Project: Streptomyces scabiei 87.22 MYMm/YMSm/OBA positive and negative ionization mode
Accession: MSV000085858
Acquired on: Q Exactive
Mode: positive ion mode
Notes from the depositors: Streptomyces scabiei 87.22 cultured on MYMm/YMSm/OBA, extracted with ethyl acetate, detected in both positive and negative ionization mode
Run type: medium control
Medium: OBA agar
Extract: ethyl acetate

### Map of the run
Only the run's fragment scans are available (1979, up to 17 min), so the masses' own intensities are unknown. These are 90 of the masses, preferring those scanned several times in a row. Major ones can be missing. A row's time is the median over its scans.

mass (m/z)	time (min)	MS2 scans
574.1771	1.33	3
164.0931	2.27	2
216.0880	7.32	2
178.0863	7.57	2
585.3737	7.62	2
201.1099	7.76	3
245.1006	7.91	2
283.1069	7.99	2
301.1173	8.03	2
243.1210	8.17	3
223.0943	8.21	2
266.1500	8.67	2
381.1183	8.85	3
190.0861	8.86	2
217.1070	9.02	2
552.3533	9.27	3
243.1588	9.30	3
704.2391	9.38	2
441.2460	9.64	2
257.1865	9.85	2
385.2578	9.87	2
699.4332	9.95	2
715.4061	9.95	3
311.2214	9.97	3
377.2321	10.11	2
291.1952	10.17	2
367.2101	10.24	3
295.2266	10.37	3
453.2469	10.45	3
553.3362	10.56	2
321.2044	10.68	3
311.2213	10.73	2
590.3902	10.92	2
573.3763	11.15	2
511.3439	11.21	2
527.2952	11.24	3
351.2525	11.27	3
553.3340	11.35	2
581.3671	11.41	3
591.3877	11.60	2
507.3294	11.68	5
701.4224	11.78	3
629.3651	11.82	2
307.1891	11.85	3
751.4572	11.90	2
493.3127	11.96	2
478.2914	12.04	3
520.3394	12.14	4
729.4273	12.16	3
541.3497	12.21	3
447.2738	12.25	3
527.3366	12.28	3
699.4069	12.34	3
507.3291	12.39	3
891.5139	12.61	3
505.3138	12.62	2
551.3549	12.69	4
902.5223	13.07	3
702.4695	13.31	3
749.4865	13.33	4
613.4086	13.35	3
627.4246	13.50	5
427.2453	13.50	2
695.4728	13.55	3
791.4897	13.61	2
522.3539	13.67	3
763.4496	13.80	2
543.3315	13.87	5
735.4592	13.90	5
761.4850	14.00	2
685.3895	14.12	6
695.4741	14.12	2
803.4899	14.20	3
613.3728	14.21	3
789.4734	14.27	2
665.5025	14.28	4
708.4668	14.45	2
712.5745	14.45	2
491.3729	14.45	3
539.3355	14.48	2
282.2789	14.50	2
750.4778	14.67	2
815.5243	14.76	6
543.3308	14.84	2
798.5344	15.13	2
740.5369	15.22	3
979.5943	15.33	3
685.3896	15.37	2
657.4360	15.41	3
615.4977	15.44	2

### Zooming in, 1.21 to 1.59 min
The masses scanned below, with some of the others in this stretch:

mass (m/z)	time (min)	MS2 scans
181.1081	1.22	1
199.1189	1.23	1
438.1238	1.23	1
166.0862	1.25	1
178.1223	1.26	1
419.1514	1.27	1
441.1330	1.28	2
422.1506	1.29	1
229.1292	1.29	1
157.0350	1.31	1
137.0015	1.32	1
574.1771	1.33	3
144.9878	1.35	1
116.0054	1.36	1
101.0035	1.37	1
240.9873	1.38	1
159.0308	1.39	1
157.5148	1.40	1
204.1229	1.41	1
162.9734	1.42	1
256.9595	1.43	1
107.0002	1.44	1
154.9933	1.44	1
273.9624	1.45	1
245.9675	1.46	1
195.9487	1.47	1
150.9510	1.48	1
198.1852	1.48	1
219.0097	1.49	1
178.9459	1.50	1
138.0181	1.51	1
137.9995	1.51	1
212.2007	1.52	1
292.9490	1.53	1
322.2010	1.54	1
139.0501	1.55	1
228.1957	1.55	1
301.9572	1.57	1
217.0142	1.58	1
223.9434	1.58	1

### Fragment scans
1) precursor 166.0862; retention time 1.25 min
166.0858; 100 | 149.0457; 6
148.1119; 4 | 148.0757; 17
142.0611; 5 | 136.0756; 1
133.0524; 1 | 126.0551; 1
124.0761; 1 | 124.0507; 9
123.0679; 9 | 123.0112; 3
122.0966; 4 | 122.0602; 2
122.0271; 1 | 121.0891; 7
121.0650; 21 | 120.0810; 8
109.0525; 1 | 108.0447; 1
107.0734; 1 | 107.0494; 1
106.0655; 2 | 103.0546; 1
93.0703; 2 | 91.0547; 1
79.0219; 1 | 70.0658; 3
Ion C9H12NO2+, likely [M+H]+ of C9H11NO2; structure open.
Chance of each structure for C9H11NO2 [M+H]+: Methacetin, COc1ccc(NC(C)=O)cc1 14%; none of these 86%
Fragment ions: 166.0858: C9H12NO2+ (precursor); 148.0757: C9H10NO+ loss of H2O; 136.0756: C8H10NO+ loss of CH2O; 124.0761: C7H10NO+ loss of C2H2O; 123.0679: C7H9NO+•; 122.0966: C8H12N+ loss of CO2; 122.0602: C7H8NO+ loss of C2H4O; 121.0891: C8H11N+•; 121.0650: C8H9O+ loss of CH3NO; 120.0810: C8H10N+ loss of CH2O2; 108.0447: C6H6NO+ loss of C3H6O; 107.0494: C7H7O+ loss of C2H5NO; 106.0655: C7H8N+ loss of C2H4O2; 103.0546: C8H7+ loss of CH5NO2; 93.0703: C7H9+ loss of C2H3NO2; 91.0547: C7H7+ loss of C2H5NO2; 70.0658: C4H8N+ loss of C5H4O2

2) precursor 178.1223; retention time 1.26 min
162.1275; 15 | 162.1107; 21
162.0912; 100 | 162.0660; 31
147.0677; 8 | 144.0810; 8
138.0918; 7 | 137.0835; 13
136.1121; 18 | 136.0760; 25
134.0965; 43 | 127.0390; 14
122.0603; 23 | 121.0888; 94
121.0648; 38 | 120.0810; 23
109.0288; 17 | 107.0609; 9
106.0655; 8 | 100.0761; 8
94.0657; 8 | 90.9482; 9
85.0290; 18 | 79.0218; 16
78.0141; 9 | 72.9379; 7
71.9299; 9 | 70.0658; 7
Best ion formula, uncertain: C11H16NO+.
Fragment ions: 162.0912: C10H12NO+ loss of CH4; 144.0810: C10H10N+; 138.0918: C8H12NO+ loss of C3H4; 137.0835: C8H11NO+•; 136.1121: C9H14N+ loss of C2H2O; 136.0760: C8H10NO+ loss of C3H6; 134.0965: C9H12N+ loss of C2H4O; 122.0603: C7H8NO+ loss of C4H8; 121.0888: C8H11N+•; 121.0648: C8H9O+ loss of C3H7N; 120.0810: C8H10N+ loss of C3H6O; 106.0655: C7H8N+ loss of C4H8O; 100.0761: C5H10NO+ loss of C6H6; 94.0657: C6H8N+ loss of C5H8O; 70.0658: C4H8N+

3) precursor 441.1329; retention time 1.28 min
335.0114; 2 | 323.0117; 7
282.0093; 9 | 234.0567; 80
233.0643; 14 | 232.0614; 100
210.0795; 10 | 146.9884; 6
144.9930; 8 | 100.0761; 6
Best ion formula, uncertain: C14H30N2NaO8S2+. Class: Oxazinanes.
Fragment ions: 210.0795: C7H16NO4S+; 144.9930: C3H6NaO3S+; 100.0761: C5H10NO+

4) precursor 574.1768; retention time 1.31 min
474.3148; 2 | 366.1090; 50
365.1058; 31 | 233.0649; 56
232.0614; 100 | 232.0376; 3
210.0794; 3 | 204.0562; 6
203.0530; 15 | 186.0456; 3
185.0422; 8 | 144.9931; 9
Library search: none. Ranked ion formulas (unconfirmed): C32H27F3N3O2S+ 0.58. The first would be C32H26F3N3O2S as [M+H]+.

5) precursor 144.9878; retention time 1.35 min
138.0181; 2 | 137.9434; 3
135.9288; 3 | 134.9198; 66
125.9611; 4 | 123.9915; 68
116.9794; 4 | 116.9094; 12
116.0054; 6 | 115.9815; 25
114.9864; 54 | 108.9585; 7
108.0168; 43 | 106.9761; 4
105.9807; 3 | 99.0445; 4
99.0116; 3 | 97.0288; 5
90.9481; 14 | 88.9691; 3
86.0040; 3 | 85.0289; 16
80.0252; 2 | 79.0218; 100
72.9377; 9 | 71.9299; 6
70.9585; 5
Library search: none. Formula: undetermined.

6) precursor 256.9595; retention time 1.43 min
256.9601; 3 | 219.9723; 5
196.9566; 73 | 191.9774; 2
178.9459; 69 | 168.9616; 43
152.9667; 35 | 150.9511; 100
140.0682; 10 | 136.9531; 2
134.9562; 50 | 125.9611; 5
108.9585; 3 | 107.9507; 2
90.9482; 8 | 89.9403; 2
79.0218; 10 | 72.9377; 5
Likely inorganic or metal-containing ion.

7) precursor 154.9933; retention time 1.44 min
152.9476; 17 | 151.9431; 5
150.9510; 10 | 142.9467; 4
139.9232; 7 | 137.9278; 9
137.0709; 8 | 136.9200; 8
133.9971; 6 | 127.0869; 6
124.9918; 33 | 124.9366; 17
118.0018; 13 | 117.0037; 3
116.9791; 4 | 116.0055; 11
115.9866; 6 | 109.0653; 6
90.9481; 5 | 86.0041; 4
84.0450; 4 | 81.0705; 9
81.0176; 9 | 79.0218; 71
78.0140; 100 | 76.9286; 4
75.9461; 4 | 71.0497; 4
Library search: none. Formula: undetermined.

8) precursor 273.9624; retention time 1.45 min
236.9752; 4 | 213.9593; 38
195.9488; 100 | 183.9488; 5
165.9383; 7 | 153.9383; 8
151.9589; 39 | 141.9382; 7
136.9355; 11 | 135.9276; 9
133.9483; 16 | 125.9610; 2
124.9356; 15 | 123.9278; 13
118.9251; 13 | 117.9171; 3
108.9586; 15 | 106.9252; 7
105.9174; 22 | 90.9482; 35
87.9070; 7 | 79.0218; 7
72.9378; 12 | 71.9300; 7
Likely inorganic or metal-containing ion.

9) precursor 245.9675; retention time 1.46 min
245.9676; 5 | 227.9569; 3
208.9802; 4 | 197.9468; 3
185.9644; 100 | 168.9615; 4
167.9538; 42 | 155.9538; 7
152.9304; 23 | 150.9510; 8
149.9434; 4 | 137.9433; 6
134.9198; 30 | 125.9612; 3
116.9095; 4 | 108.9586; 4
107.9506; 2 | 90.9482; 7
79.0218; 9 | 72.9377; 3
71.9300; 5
Likely inorganic or metal-containing ion.

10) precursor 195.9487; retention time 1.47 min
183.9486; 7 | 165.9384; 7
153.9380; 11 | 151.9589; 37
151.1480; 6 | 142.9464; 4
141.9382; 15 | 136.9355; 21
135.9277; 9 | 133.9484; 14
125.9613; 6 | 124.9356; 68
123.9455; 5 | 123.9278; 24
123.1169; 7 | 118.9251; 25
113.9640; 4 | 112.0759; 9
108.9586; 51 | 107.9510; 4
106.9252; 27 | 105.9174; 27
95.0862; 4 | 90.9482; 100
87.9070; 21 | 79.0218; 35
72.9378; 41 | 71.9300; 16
Likely inorganic or metal-containing ion.

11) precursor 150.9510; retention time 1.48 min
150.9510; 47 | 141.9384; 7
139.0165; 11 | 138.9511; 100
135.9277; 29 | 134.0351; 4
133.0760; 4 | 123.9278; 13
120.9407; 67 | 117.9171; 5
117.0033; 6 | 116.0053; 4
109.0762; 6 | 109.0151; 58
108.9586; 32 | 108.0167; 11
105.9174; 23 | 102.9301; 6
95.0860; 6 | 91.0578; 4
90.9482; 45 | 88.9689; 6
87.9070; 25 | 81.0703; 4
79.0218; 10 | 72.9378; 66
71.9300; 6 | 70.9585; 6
Probably not a sample metabolite as such: iron adduct ion, FeC2H7O2S+.

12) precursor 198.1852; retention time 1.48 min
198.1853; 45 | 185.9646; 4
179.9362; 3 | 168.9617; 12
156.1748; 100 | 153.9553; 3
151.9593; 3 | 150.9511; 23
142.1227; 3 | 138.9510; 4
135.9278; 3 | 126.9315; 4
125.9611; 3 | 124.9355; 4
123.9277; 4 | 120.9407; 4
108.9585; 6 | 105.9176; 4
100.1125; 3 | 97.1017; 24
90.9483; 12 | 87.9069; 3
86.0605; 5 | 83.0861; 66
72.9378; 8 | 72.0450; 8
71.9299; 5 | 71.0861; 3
Best ion formula, uncertain: C12H24NO+. This spectrum alone may not be enough to confirm it.
Fragment ions: 198.1853: C12H24NO+ (precursor); 156.1748: C10H22N+ loss of C2H2O; 97.1017: C7H13+; 86.0605: C4H8NO+; 83.0861: C6H11+; 72.0450: C3H6NO+

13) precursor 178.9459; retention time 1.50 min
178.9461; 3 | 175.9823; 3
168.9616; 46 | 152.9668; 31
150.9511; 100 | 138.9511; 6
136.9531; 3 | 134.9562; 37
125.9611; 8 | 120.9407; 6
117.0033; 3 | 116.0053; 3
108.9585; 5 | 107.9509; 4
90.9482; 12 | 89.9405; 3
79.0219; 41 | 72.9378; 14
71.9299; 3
Likely inorganic or metal-containing ion.

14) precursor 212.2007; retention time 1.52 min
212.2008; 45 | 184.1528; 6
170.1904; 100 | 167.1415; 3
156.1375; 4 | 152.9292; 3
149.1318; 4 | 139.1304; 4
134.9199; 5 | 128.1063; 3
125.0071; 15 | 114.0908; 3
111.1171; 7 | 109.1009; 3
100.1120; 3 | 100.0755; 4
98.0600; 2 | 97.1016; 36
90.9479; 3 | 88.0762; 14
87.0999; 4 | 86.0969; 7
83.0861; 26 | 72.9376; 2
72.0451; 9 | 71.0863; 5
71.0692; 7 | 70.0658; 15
Ion C13H26NO+, likely [M+H]+ of C13H25NO; structure open.
Chance of each structure for C13H25NO [M+H]+: N-undec-10-enylacetamide, C=CCCCCCCCCCNC(C)=O 26%; none of these 74%
Fragment ions: 212.2008: C13H26NO+ (precursor); 170.1904: C11H24N+ loss of C2H2O; 111.1171: C8H15+; 100.0755: C5H10NO+; 97.1016: C7H13+; 88.0762: C4H10NO+; 86.0969: C5H12N+; 83.0861: C6H11+; 72.0451: C3H6NO+; 71.0863: C5H11+; 70.0658: C4H8N+

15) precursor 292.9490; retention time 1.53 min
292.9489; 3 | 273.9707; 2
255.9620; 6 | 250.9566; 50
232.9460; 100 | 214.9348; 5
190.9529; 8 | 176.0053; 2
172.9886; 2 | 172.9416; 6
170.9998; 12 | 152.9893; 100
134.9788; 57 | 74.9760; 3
Likely inorganic or metal-containing ion.

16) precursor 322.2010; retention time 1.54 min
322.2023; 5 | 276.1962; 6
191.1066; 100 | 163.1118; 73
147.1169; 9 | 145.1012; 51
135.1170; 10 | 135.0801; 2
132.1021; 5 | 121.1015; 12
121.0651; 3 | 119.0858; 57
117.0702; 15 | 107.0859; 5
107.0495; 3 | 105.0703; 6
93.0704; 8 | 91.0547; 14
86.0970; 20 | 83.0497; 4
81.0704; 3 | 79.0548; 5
Tentatively CFA-L-isoleucine, CCC1C=C(C(=O)NC(C(=O)O)C(C)CC)C2CCC(=O)C2C1 or a related isomer (C18H27NO4, [M+H]+). Class: Carboxylic acids and derivatives.
Fragment ions: 322.2023: C18H28NO4+ (precursor); 276.1962: C17H26NO2+ loss of CH2O2; 191.1066: C12H15O2+; 163.1118: C11H15O+; 147.1169: C11H15+; 145.1012: C11H13+; 135.1170: C10H15+; 132.1021: C6H14NO2+; 121.1015: C9H13+; 119.0858: C9H11+; 117.0702: C9H9+; 107.0859: C8H11+; 105.0703: C8H9+; 93.0704: C7H9+; 91.0547: C7H7+; 86.0970: C5H12N+; 79.0548: C6H7+

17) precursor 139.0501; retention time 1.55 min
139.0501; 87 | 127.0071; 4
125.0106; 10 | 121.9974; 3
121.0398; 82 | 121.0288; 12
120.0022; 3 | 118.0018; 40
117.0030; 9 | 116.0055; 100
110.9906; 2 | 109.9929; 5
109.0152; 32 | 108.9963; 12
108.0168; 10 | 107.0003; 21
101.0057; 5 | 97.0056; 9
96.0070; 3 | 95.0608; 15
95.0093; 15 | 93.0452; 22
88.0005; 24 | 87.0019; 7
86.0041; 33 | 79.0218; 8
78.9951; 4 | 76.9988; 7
[M+H]+ of C6H6N2O2; best candidate, uncertain: Urocanic acid, O=C(O)C=Cc1cnc[nH]1.

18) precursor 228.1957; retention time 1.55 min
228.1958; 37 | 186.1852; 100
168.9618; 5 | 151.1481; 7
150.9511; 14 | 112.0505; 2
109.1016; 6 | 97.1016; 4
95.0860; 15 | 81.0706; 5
Ion C13H26NO2+, likely [M+H]+ of C13H25NO2; structure open.
Chance of each structure for C13H25NO2 [M+H]+: N-(9-methyl-8-oxodecyl)acetamide, CC(=O)NCCCCCCCC(=O)C(C)C 14%; N-(10-oxoundecyl)acetamide, CC(=O)CCCCCCCCCNC(C)=O 13%; CCCC(O)CC1CCCC(CC(C)=O)N1 12%; N-(8-oxoundecyl)acetamide, CCCC(=O)CCCCCCCNC(C)=O 4%; none of these 57%
Fragment ions: 228.1958: C13H26NO2+ (precursor); 186.1852: C11H24NO+ loss of C2H2O; 151.1481: C11H19+ loss of C2H7NO2; 109.1016: C8H13+; 97.1016: C7H13+; 95.0860: C7H11+; 81.0706: C6H9+

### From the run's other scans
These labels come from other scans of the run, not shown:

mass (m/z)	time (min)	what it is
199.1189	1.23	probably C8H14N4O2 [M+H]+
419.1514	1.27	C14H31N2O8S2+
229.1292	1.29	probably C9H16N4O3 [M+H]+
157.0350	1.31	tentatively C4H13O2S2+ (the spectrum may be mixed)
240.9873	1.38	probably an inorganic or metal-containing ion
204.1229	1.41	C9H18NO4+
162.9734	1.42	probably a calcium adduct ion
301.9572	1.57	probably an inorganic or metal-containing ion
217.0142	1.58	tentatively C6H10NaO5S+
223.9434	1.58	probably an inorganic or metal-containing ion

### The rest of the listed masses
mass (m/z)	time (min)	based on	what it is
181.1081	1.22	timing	probably [M+H-H2O]+ of the molecule that gives 199.1189 (C8H14N4O2)
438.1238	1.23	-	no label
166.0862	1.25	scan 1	probably C9H11NO2 [M+H]+
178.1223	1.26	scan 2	tentatively C11H16NO+
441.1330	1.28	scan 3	tentatively C14H30N2NaO8S2+
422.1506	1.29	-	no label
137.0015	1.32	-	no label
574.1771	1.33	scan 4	no label
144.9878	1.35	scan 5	no label
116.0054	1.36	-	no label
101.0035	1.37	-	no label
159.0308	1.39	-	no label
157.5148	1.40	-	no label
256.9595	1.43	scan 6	probably an inorganic or metal-containing ion
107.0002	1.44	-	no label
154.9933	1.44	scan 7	no label
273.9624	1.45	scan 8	probably an inorganic or metal-containing ion
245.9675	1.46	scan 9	probably an inorganic or metal-containing ion
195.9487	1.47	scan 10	probably an inorganic or metal-containing ion
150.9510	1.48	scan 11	probably an iron adduct ion
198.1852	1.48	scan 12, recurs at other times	tentatively C12H24NO+ (perhaps background, or a peak's tail)
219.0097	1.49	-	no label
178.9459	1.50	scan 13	probably an inorganic or metal-containing ion
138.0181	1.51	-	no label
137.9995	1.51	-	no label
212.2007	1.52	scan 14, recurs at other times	probably C13H25NO [M+H]+ (perhaps background, or a peak's tail)
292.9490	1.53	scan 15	probably an inorganic or metal-containing ion
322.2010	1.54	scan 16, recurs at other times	tentatively CFA-L-isoleucine or an isomer, C18H27NO4 [M+H]+ (perhaps background, or a peak's tail)
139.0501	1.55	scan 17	tentatively Urocanic acid, C6H6N2O2 [M+H]+
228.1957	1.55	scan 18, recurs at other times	probably C13H25NO2 [M+H]+ (perhaps background, or a peak's tail)

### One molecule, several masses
- At 1.23 min, 2 masses probably come from one molecule, C8H14N4O2: 199.1189 [M+H]+ and 181.1081 [M+H-H2O]+.